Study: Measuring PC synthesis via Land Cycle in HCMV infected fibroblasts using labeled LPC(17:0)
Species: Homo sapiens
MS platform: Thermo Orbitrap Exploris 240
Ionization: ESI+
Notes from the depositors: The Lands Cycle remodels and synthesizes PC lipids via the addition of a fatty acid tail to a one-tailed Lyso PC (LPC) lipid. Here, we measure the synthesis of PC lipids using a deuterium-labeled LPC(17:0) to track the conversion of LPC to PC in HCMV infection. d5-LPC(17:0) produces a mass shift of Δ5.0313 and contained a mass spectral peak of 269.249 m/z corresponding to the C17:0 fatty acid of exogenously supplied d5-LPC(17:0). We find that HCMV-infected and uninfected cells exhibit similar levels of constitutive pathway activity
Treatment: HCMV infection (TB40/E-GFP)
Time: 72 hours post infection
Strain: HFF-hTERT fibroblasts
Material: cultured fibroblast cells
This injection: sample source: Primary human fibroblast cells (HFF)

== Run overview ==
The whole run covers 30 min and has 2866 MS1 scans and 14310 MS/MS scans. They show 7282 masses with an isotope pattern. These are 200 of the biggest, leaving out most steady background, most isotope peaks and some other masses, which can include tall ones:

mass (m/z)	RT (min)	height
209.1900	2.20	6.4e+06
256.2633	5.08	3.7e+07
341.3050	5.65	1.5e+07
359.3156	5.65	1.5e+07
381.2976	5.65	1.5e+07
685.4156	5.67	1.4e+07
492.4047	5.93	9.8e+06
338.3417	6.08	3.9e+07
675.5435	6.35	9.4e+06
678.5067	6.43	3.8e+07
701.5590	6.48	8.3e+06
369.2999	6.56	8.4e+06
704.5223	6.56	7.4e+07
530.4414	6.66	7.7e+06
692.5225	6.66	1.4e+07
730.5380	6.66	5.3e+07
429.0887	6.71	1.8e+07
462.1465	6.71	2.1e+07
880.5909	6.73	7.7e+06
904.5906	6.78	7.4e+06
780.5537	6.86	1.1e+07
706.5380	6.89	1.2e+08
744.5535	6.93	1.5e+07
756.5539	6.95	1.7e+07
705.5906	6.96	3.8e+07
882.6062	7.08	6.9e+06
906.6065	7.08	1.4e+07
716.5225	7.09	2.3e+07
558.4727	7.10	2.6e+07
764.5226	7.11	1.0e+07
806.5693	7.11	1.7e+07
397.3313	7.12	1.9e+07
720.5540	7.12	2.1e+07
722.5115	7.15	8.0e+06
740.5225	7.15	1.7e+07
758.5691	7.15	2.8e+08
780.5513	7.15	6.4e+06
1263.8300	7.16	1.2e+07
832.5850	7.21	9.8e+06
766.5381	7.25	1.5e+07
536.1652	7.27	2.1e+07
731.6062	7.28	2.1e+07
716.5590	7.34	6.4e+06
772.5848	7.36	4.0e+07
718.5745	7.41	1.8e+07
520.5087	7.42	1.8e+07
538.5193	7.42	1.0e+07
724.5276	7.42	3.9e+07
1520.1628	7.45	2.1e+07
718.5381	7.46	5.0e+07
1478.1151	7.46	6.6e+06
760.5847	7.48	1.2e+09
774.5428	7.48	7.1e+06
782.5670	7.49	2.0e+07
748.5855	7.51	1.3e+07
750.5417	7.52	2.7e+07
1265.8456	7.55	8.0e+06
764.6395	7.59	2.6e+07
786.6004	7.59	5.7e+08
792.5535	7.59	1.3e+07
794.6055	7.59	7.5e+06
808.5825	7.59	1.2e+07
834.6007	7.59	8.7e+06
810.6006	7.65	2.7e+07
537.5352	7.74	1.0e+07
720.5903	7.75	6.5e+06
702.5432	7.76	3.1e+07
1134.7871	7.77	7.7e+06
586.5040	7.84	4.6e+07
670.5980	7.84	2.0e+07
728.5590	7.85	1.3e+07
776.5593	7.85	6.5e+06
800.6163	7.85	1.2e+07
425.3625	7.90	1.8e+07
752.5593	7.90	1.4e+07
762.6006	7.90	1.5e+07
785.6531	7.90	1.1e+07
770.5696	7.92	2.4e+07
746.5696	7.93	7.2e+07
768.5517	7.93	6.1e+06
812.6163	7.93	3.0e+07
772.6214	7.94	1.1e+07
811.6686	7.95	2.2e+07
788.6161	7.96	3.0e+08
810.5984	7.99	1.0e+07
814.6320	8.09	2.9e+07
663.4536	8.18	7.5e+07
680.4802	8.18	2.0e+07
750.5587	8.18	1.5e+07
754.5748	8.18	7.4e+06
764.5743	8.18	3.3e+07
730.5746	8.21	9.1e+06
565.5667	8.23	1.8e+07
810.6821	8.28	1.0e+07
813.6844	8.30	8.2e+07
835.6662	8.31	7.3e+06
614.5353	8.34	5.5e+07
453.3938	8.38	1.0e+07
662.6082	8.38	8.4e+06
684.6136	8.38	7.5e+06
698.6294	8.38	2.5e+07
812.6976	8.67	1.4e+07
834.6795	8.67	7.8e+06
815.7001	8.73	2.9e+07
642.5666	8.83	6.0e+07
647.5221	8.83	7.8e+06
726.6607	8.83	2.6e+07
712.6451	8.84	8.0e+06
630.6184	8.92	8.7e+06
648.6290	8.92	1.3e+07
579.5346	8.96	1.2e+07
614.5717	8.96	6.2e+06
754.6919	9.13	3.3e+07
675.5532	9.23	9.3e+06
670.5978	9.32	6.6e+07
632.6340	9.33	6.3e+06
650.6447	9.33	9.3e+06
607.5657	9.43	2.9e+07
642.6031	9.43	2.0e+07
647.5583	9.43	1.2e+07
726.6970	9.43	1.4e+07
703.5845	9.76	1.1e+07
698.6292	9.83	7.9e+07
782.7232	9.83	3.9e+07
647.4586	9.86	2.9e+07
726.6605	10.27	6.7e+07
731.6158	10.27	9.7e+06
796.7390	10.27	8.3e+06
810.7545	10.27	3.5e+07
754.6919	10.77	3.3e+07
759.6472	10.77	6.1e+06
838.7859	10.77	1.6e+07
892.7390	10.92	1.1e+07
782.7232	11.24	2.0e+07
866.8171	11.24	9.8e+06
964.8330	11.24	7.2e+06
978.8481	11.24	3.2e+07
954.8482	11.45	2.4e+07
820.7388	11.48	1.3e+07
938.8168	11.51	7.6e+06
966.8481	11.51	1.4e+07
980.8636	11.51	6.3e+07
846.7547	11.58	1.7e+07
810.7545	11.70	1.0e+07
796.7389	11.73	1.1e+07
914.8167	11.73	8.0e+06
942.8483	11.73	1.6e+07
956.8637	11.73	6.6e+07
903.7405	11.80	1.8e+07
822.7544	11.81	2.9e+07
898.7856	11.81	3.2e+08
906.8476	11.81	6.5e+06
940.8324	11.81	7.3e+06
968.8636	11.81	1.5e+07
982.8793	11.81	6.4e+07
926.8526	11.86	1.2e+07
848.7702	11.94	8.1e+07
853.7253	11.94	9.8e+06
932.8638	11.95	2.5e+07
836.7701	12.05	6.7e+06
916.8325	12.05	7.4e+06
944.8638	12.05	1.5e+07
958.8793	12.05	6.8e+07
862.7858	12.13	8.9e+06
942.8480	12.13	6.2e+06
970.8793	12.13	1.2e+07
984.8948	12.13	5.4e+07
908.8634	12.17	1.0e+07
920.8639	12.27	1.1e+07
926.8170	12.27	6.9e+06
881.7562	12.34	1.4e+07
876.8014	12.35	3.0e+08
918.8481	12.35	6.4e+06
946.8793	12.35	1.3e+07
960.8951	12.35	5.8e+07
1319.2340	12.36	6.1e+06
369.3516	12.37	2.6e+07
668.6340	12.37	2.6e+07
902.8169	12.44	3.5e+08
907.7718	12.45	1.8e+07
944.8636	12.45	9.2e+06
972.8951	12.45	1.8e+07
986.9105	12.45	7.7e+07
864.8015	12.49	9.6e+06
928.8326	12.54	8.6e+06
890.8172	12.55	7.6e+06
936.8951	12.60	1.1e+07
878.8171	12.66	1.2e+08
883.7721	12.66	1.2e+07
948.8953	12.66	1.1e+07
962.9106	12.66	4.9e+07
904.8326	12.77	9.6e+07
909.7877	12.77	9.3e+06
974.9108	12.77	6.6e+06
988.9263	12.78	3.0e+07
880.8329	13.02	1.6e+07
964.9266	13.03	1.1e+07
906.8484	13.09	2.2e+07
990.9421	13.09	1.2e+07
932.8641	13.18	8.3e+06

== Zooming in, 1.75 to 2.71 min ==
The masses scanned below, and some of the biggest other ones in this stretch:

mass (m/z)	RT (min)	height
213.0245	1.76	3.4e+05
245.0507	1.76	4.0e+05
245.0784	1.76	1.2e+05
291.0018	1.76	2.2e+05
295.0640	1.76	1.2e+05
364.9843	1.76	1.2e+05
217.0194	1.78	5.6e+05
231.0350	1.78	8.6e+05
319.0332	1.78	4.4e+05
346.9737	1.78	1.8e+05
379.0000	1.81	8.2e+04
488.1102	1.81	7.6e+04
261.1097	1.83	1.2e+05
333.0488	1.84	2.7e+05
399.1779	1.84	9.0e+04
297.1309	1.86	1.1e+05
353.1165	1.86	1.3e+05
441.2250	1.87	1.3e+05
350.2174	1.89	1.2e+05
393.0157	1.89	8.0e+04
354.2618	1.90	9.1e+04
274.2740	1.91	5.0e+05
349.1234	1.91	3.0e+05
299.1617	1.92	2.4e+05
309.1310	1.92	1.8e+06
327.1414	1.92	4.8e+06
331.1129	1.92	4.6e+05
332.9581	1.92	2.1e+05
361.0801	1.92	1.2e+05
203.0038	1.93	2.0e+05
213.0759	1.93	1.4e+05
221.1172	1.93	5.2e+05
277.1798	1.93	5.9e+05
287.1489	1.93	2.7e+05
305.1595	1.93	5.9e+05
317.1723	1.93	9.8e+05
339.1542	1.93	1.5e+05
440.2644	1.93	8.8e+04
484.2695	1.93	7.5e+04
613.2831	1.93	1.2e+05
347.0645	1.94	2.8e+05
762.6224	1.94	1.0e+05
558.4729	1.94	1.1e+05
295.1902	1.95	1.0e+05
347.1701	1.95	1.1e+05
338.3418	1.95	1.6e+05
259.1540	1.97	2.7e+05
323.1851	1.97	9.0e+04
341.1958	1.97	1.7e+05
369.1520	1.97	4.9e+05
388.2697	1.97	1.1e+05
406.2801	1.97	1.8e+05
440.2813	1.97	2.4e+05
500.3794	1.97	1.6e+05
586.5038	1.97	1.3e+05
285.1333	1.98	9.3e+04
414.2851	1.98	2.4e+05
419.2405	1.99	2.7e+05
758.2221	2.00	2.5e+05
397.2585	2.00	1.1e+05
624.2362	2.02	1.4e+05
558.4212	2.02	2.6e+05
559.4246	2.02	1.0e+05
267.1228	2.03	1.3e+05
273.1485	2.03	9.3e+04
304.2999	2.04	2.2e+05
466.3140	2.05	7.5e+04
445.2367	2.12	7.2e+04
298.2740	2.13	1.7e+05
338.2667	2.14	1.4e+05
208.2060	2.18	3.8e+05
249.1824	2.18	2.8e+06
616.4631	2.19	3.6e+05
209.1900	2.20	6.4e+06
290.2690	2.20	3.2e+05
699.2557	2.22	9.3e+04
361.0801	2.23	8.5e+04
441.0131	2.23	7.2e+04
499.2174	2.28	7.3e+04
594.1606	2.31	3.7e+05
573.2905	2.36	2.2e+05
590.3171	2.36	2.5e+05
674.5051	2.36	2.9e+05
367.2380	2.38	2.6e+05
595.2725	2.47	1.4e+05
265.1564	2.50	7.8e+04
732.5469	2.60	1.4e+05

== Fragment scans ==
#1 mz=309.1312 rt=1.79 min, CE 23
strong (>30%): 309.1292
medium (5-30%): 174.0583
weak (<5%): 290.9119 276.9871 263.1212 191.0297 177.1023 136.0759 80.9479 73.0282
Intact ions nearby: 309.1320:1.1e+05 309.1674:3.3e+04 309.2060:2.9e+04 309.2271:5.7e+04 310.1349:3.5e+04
Tentative composition C14H22NaO6+. This ion alone may not settle the call. The spectrum may be mixed.

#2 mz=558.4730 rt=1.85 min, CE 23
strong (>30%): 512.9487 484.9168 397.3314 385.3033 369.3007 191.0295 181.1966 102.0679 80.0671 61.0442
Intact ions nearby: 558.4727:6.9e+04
Tentative composition C32H64NO6+.

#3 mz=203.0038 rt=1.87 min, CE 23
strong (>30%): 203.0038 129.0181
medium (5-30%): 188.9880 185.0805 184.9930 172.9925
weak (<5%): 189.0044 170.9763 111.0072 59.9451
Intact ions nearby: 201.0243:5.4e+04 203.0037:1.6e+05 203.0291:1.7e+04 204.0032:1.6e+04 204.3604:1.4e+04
Mass differences fit H2O to 184.9930.

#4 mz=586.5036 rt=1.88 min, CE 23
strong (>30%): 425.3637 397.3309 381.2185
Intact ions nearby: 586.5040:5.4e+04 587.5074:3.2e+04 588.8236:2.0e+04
Ion C34H68NO6+, likely [M+NH4]+ of C34H64O6; structure open.

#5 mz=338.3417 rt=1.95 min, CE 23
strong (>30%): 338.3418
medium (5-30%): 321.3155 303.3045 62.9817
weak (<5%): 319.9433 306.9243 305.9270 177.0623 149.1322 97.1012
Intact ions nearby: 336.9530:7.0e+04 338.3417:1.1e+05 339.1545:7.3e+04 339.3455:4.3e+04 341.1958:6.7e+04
Composition C22H44NO+; not identified further. Estimated probability 0.99.
Peak formulas, by exact mass: 97.1012: C7H13+ | 149.1322: C11H17+ | 303.3045: C22H39+ | 321.3155: C22H41O+ | 338.3418: C22H44NO+ precursor

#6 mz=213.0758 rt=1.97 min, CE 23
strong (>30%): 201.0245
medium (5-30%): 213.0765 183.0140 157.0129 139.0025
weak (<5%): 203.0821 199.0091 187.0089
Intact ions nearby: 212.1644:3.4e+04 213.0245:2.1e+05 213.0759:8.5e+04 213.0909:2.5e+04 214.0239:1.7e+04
Tentative composition C10H13O5+. The call may need more than this one scan. Some main peaks are unassigned, so the spectrum may be mixed. The spectrum may be mixed.

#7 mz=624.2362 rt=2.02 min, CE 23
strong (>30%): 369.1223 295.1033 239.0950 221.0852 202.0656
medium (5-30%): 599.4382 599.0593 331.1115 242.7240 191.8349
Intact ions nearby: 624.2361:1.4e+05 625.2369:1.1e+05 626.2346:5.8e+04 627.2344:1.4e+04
Not annotated.

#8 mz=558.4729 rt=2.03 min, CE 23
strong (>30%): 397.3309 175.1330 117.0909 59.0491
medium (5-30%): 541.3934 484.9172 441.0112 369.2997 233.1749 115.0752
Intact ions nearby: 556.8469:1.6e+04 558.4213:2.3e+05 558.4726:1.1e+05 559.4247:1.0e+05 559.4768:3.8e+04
Tentative composition C32H64NO6+. The spectrum may be mixed.
Peak formulas, by exact mass: 59.0491: C3H7O+ | 115.0752: C6H11O2+ | 117.0909: C6H13O2+ | 175.1330: C9H19O3+ | 233.1749: C12H25O4+ | 369.2997: C22H41O4+ | 397.3309: C24H45O4+

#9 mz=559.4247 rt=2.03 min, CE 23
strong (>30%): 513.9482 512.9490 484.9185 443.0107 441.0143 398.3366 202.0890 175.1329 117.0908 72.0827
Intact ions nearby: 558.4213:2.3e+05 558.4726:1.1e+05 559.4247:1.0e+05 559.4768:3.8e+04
Composition C27H60NO10+; not identified further. The selected precursor is its M+1 isotope peak.

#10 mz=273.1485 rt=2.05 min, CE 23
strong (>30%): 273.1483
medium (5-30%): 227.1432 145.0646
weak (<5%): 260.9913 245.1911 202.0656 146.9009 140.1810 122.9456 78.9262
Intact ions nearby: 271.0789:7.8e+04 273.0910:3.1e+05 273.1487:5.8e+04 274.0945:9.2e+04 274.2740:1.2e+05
Tentative composition C17H21O3+. Estimated probability 0.79. The spectrum may be mixed.
Peak formulas, by exact mass: 145.0646: C10H9O+ | 227.1432: C16H19O+ | 273.1483: C17H21O3+ precursor

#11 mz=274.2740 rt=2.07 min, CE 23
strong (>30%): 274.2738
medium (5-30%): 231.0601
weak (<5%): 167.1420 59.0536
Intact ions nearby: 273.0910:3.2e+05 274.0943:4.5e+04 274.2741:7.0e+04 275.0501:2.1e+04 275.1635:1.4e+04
Tentative composition C16H36NO2+.

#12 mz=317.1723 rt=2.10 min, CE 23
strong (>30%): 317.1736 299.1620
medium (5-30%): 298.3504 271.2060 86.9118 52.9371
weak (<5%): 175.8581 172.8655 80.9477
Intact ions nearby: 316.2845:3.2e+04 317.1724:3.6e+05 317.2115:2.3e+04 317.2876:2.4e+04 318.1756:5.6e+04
Tentative composition C17H26NaO4+. Estimated probability 0.51.
Peak formulas, by exact mass: 299.1620: C17H24NaO3+ | 317.1736: C17H26NaO4+ precursor

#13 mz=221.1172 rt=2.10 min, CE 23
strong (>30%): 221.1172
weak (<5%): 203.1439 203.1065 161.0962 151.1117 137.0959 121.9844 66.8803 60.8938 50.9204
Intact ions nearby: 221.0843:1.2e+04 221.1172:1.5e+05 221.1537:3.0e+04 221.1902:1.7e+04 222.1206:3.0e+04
Composition C13H17O3+; not identified further. Estimated probability 0.96.
Peak formulas, by exact mass: 137.0959: C9H13O+ | 151.1117: C10H15O+ | 161.0962: C11H13O+ | 203.1065: C13H15O2+ | 221.1172: C13H17O3+ precursor

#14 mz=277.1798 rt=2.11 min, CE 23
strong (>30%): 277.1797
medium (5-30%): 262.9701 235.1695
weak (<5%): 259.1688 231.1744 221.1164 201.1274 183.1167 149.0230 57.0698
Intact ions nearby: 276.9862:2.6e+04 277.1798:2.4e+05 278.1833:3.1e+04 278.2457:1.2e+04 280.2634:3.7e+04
Tentative composition C17H25O3+. A better scan would help confirm this. Estimated probability 0.83.
Peak formulas, by exact mass: 57.0698: C4H9+ | 149.0230: C8H5O3+ | 183.1167: C14H15+ | 201.1274: C14H17O+ | 221.1164: C13H17O3+ | 231.1744: C16H23O+ | 235.1695: C15H23O2+ | 259.1688: C17H23O2+ | 277.1797: C17H25O3+ precursor

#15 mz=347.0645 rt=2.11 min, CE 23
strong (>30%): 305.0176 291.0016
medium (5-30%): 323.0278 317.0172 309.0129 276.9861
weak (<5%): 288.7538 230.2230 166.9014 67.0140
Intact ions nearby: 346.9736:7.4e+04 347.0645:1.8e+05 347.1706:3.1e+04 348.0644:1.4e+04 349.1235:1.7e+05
Mass differences fit C3H6 to 305.0176, C4H8 to 291.0016. Tentative formulas, best first: C18H20BrO2+, score 0.27.

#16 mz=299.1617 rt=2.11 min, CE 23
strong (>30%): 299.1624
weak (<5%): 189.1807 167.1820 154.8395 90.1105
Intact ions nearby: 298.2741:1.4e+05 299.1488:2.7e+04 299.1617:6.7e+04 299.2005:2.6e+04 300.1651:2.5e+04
Elutes with scan 12, which has this ion among its fragments, so it may be a piece broken off in the ion source. Without that clue: Composition C17H24NaO3+; not identified further. This ion alone may not settle the call. The spectrum may be mixed.

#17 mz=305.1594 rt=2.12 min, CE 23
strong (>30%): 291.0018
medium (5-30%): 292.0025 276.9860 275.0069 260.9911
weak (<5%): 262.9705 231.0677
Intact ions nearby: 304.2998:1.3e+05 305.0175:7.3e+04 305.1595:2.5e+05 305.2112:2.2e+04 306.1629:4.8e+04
Tentative composition C14H25O7+. This ion alone may not settle the call. Some main peaks are unassigned, so the spectrum may be mixed.

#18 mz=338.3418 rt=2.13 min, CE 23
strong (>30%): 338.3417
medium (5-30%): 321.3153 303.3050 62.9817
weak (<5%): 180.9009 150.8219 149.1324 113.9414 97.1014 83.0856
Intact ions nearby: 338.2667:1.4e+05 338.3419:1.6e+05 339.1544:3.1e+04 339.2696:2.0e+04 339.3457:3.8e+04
Composition C22H44NO+; not identified further. Estimated probability 0.94.
Peak formulas, by exact mass: 83.0856: C6H11+ | 97.1014: C7H13+ | 149.1324: C11H17+ | 303.3050: C22H39+ | 321.3153: C22H41O+ | 338.3417: C22H44NO+ precursor

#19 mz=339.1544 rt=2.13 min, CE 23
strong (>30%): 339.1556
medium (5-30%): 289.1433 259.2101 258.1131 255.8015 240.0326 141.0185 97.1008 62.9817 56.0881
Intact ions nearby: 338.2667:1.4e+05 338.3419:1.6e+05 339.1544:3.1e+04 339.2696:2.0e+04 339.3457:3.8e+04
Appears at about the same time as scan 12, and the two masses fit one molecule, C17H26O4, as [M+Na]+ there and [M+2Na-H]+ here. Without that clue: No annotation. The spectrum may be mixed.

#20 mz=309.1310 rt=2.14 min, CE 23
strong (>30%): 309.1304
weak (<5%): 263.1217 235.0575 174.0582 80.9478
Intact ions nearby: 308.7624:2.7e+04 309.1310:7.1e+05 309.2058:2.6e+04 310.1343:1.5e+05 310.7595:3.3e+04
Tentative composition C14H22NaO6+. This ion alone may not settle the call.

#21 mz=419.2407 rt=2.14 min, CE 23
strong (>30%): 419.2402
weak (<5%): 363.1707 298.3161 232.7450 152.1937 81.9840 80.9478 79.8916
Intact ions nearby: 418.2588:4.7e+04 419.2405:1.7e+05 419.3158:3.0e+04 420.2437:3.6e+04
Tentative composition C22H36NaO6+. This ion alone may not settle the call.

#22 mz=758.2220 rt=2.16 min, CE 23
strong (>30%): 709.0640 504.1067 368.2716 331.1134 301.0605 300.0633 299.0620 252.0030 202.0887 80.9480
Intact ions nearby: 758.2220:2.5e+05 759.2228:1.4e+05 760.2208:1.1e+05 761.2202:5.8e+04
Likely siloxane background ion. A better scan would help confirm this. Estimated probability 0.93.

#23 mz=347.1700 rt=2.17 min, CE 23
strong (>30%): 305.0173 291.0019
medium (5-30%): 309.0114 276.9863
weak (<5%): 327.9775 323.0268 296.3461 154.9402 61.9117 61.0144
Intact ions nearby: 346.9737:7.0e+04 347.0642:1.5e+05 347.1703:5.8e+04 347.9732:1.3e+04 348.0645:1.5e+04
Tentative composition C16H27O8+. This ion alone may not settle the call. Some main peaks are unassigned, so the spectrum may be mixed. The spectrum may be mixed.

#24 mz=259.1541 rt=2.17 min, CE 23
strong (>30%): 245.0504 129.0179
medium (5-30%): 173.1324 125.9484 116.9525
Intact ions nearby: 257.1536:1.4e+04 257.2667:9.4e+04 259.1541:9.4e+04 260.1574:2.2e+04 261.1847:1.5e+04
Unknown.

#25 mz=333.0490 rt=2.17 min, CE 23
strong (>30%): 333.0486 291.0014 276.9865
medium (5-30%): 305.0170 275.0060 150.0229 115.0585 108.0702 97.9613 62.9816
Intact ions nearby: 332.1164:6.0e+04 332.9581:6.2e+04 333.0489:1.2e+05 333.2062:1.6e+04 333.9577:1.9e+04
Mass differences fit C2H4 to 305.0170, C3H6 to 291.0014, C4H8 to 276.9865.

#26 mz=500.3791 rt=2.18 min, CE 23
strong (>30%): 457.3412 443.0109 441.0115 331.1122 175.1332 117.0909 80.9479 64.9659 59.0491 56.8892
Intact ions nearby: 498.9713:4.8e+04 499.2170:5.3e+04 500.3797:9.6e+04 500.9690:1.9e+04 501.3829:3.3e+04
Tentative composition C24H54NO9+. A better scan would help confirm this. Some main peaks are unassigned, so the spectrum may be mixed.

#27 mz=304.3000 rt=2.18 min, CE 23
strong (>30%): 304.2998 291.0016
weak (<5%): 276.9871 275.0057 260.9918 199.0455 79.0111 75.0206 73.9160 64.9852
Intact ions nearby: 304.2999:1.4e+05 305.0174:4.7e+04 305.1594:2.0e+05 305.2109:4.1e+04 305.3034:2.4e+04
Tentative composition C21H38N+.

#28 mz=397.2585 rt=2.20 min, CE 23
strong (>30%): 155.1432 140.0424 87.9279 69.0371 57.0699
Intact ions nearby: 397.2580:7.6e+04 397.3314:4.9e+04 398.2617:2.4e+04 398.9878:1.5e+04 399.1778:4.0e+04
Tentative composition C22H37O6+.

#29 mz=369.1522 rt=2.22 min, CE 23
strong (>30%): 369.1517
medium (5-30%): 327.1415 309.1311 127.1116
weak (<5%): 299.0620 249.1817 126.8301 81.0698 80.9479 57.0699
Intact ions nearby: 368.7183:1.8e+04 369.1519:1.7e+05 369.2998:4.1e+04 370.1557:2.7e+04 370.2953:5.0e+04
Tentative composition C16H26NaO8+. Estimated probability 0.81.
Peak formulas, by exact mass: 57.0699: C4H9+ | 81.0698: C6H9+ | 127.1116: C8H15O+ | 309.1311: C14H22NaO6+ | 327.1415: C14H24NaO7+ | 369.1517: C16H26NaO8+ precursor

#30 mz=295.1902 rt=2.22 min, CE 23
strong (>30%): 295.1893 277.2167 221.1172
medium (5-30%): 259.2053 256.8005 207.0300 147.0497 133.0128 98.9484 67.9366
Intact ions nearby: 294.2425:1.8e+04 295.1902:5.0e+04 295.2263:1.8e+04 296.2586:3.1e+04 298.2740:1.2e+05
Comes out with scan 12, and together they fit one molecule, C17H26O4, as [M+Na]+ there and [M+H]+ here. So this ion is probably C17H27O4+.

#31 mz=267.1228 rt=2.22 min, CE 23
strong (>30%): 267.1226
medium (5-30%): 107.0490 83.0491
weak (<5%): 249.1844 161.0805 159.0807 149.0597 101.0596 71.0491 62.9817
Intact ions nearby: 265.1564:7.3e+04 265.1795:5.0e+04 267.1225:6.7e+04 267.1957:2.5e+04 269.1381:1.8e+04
Composition C14H19O5+; not identified further. Estimated probability 0.99.
Peak formulas, by exact mass: 71.0491: C4H7O+ | 83.0491: C5H7O+ | 101.0596: C5H9O2+ | 107.0490: C7H7O+ | 149.0597: C9H9O2+ | 159.0807: C11H11O+ | 161.0805: C7H13O4+ | 267.1226: C14H19O5+ precursor

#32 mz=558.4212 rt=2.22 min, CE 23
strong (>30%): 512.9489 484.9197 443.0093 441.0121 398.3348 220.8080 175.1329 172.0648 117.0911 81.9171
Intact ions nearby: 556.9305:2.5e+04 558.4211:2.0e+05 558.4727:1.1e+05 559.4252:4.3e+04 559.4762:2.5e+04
Tentative composition C27H60NO10+. A better scan would help confirm this. Some main peaks are unassigned, so the spectrum may be mixed.

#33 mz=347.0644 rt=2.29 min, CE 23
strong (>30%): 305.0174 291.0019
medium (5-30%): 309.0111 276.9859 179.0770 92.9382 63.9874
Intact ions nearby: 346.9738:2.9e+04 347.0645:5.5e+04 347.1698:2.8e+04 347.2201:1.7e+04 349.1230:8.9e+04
Mass differences fit C3H6 to 305.0174, C4H8 to 291.0019. Tentative formulas, best first: C12H16N2O8P+, score 0.09. The spectrum may be mixed.

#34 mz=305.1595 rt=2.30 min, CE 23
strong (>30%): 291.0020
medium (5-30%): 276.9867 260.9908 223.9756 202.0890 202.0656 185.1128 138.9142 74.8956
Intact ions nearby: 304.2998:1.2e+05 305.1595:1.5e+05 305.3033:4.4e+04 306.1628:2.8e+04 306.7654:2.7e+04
Tentative composition C14H25O7+. This ion alone may not settle the call.

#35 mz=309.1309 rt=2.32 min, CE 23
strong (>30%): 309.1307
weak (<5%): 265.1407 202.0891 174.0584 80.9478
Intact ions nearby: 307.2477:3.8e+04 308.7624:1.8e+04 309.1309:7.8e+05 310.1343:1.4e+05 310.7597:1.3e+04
Tentative composition C14H22NaO6+. May be an in-source fragment.

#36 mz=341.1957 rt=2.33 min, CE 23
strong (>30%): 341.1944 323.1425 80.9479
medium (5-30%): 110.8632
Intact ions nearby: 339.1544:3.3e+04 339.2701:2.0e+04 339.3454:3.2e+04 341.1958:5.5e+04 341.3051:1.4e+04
Tentative composition C18H29O6+. This ion alone may not settle the call.

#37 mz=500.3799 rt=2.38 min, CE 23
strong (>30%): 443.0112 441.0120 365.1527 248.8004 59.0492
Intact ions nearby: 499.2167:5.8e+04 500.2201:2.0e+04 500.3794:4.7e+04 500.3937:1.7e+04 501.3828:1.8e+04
Tentative composition C24H54NO9+. A better scan would help confirm this.

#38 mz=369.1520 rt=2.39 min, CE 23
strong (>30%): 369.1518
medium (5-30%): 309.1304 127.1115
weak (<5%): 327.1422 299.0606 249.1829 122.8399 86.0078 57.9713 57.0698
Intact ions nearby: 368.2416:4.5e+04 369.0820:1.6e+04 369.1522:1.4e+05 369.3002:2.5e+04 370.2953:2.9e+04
Tentative composition C16H26NaO8+. Estimated probability 0.86.
Peak formulas, by exact mass: 57.0698: C4H9+ | 127.1115: C8H15O+ | 309.1304: C14H22NaO6+ | 327.1422: C14H24NaO7+ | 369.1518: C16H26NaO8+ precursor

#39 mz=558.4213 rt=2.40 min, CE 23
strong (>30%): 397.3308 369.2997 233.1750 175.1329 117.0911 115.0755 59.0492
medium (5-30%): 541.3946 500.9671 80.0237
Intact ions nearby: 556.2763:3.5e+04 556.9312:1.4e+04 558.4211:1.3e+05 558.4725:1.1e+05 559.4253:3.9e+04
Tentatively PPG (9), CC(O)COC(C)COC(C)COC(C)COC(C)COC(C)COC(C)COC(C)COC(C)CO or a related isomer (C27H56O10, [M+NH4]+). Estimated probability 0.51.
Peak formulas, by exact mass: 59.0492: C3H7O+ | 115.0755: C6H11O2+ | 117.0911: C6H13O2+ | 175.1329: C9H19O3+ | 233.1750: C12H25O4+ | 397.3308: C24H45O4+ | 541.3946: C27H57O10+
Candidates for C27H56O10 [M+NH4]+, with the chance of each: PPG (9), CC(O)COC(C)COC(C)COC(C)COC(C)COC(C)COC(C)COC(C)COC(C)CO, p=36% | something else, p=64%

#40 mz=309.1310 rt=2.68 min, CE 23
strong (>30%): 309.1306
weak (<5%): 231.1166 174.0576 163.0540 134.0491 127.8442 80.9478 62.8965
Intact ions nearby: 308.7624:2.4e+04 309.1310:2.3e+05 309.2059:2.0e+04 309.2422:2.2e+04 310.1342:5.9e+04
Tentative composition C14H22NaO6+. This ion alone may not settle the call.

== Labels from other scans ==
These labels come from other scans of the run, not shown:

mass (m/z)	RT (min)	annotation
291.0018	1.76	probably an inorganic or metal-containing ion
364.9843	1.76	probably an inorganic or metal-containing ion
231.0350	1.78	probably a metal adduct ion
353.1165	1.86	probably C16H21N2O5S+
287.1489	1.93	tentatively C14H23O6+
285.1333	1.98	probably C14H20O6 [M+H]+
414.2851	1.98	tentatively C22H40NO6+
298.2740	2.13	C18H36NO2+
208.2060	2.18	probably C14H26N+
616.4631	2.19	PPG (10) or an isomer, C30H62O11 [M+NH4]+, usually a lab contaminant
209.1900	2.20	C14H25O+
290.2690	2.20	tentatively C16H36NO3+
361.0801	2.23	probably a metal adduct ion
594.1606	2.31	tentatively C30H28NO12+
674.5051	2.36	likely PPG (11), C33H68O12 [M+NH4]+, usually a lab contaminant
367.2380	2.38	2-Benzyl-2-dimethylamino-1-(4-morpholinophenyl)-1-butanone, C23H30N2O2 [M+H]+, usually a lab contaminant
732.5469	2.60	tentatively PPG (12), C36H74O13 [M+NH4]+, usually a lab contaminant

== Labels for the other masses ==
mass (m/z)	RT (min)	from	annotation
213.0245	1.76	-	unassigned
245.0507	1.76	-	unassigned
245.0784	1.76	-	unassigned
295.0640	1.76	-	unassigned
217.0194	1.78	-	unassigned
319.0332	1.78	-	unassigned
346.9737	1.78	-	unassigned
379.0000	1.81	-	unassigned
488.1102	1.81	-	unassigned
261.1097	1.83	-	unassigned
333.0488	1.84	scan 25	unassigned
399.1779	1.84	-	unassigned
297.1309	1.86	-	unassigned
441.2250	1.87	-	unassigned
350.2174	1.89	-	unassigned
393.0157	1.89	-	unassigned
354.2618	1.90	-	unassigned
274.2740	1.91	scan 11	tentatively C16H36NO2+
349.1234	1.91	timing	probably [M+2Na-H]+ of the molecule that gives 305.1595 (tentatively C14H24O7)
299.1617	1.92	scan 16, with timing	C17H24NaO3+, probably an in-source fragment of the molecule that gives 317.1723 (tentatively C17H26O4)
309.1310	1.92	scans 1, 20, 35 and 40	tentatively C14H22NaO6+ (the spectrum may be mixed)
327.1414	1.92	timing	probably [M+Na]+ of the molecule that gives 305.1595 (tentatively C14H24O7)
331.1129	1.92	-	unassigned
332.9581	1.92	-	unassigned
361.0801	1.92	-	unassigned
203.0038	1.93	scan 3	unassigned
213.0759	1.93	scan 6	tentatively C10H13O5+ (the spectrum may be mixed)
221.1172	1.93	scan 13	C13H17O3+
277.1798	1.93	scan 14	tentatively C17H25O3+
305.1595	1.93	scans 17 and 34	tentatively C14H25O7+ (the spectrum may be mixed), which with 327.1414 and 349.1234 fits [M+H]+ of C14H24O7
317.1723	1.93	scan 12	tentatively C17H26NaO4+, which with 295.1902, 339.1542 and 299.1617 fits [M+Na]+ of C17H26O4
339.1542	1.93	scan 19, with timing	probably [M+2Na-H]+ of the molecule that gives 317.1723 (tentatively C17H26O4)
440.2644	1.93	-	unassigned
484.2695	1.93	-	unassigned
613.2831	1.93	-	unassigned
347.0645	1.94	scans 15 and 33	unassigned
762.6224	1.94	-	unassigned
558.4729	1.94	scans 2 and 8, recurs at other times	tentatively C32H64NO6+ (perhaps background, or a peak's tail)
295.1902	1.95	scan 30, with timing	probably [M+H]+ of the molecule that gives 317.1723 (tentatively C17H26O4)
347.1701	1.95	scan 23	tentatively C16H27O8+ (the spectrum may be mixed)
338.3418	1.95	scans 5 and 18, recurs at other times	C22H44NO+ (perhaps background, or a peak's tail)
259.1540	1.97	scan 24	unassigned
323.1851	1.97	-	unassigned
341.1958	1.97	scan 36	tentatively C18H29O6+
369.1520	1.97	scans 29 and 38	tentatively C16H26NaO8+
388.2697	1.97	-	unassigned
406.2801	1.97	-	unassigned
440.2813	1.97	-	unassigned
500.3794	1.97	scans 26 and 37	tentatively C24H54NO9+ (the spectrum may be mixed)
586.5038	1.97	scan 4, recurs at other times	probably C34H64O6 [M+NH4]+ (perhaps background, or a peak's tail)
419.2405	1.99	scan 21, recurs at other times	tentatively C22H36NaO6+ (perhaps background, or a peak's tail)
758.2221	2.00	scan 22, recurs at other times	probably a siloxane background ion (perhaps background, or a peak's tail)
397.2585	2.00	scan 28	tentatively C22H37O6+
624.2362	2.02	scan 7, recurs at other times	unassigned (perhaps background, or a peak's tail)
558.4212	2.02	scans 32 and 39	tentatively PPG (9) or an isomer, C27H56O10 [M+NH4]+, usually a lab contaminant
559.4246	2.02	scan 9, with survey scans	probably an isotope peak of 558.4212
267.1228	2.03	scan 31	C14H19O5+
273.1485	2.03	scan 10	tentatively C17H21O3+ (the spectrum may be mixed)
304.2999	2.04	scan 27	tentatively C21H38N+
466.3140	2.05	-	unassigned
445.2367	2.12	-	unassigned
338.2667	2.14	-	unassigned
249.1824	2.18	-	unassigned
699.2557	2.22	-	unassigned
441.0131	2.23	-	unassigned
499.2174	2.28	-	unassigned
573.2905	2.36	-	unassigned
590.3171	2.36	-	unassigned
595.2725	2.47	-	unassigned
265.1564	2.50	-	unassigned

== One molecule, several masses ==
- At 1.93 min, 4 masses probably come from one molecule, C17H26O4: 317.1723 [M+Na]+, 295.1902 [M+H]+, 339.1542 [M+2Na-H]+ and 299.1617 fragment.
- At 1.93 min, 3 masses probably come from one molecule, C14H24O7: 305.1595 [M+H]+, 327.1414 [M+Na]+ and 349.1234 [M+2Na-H]+.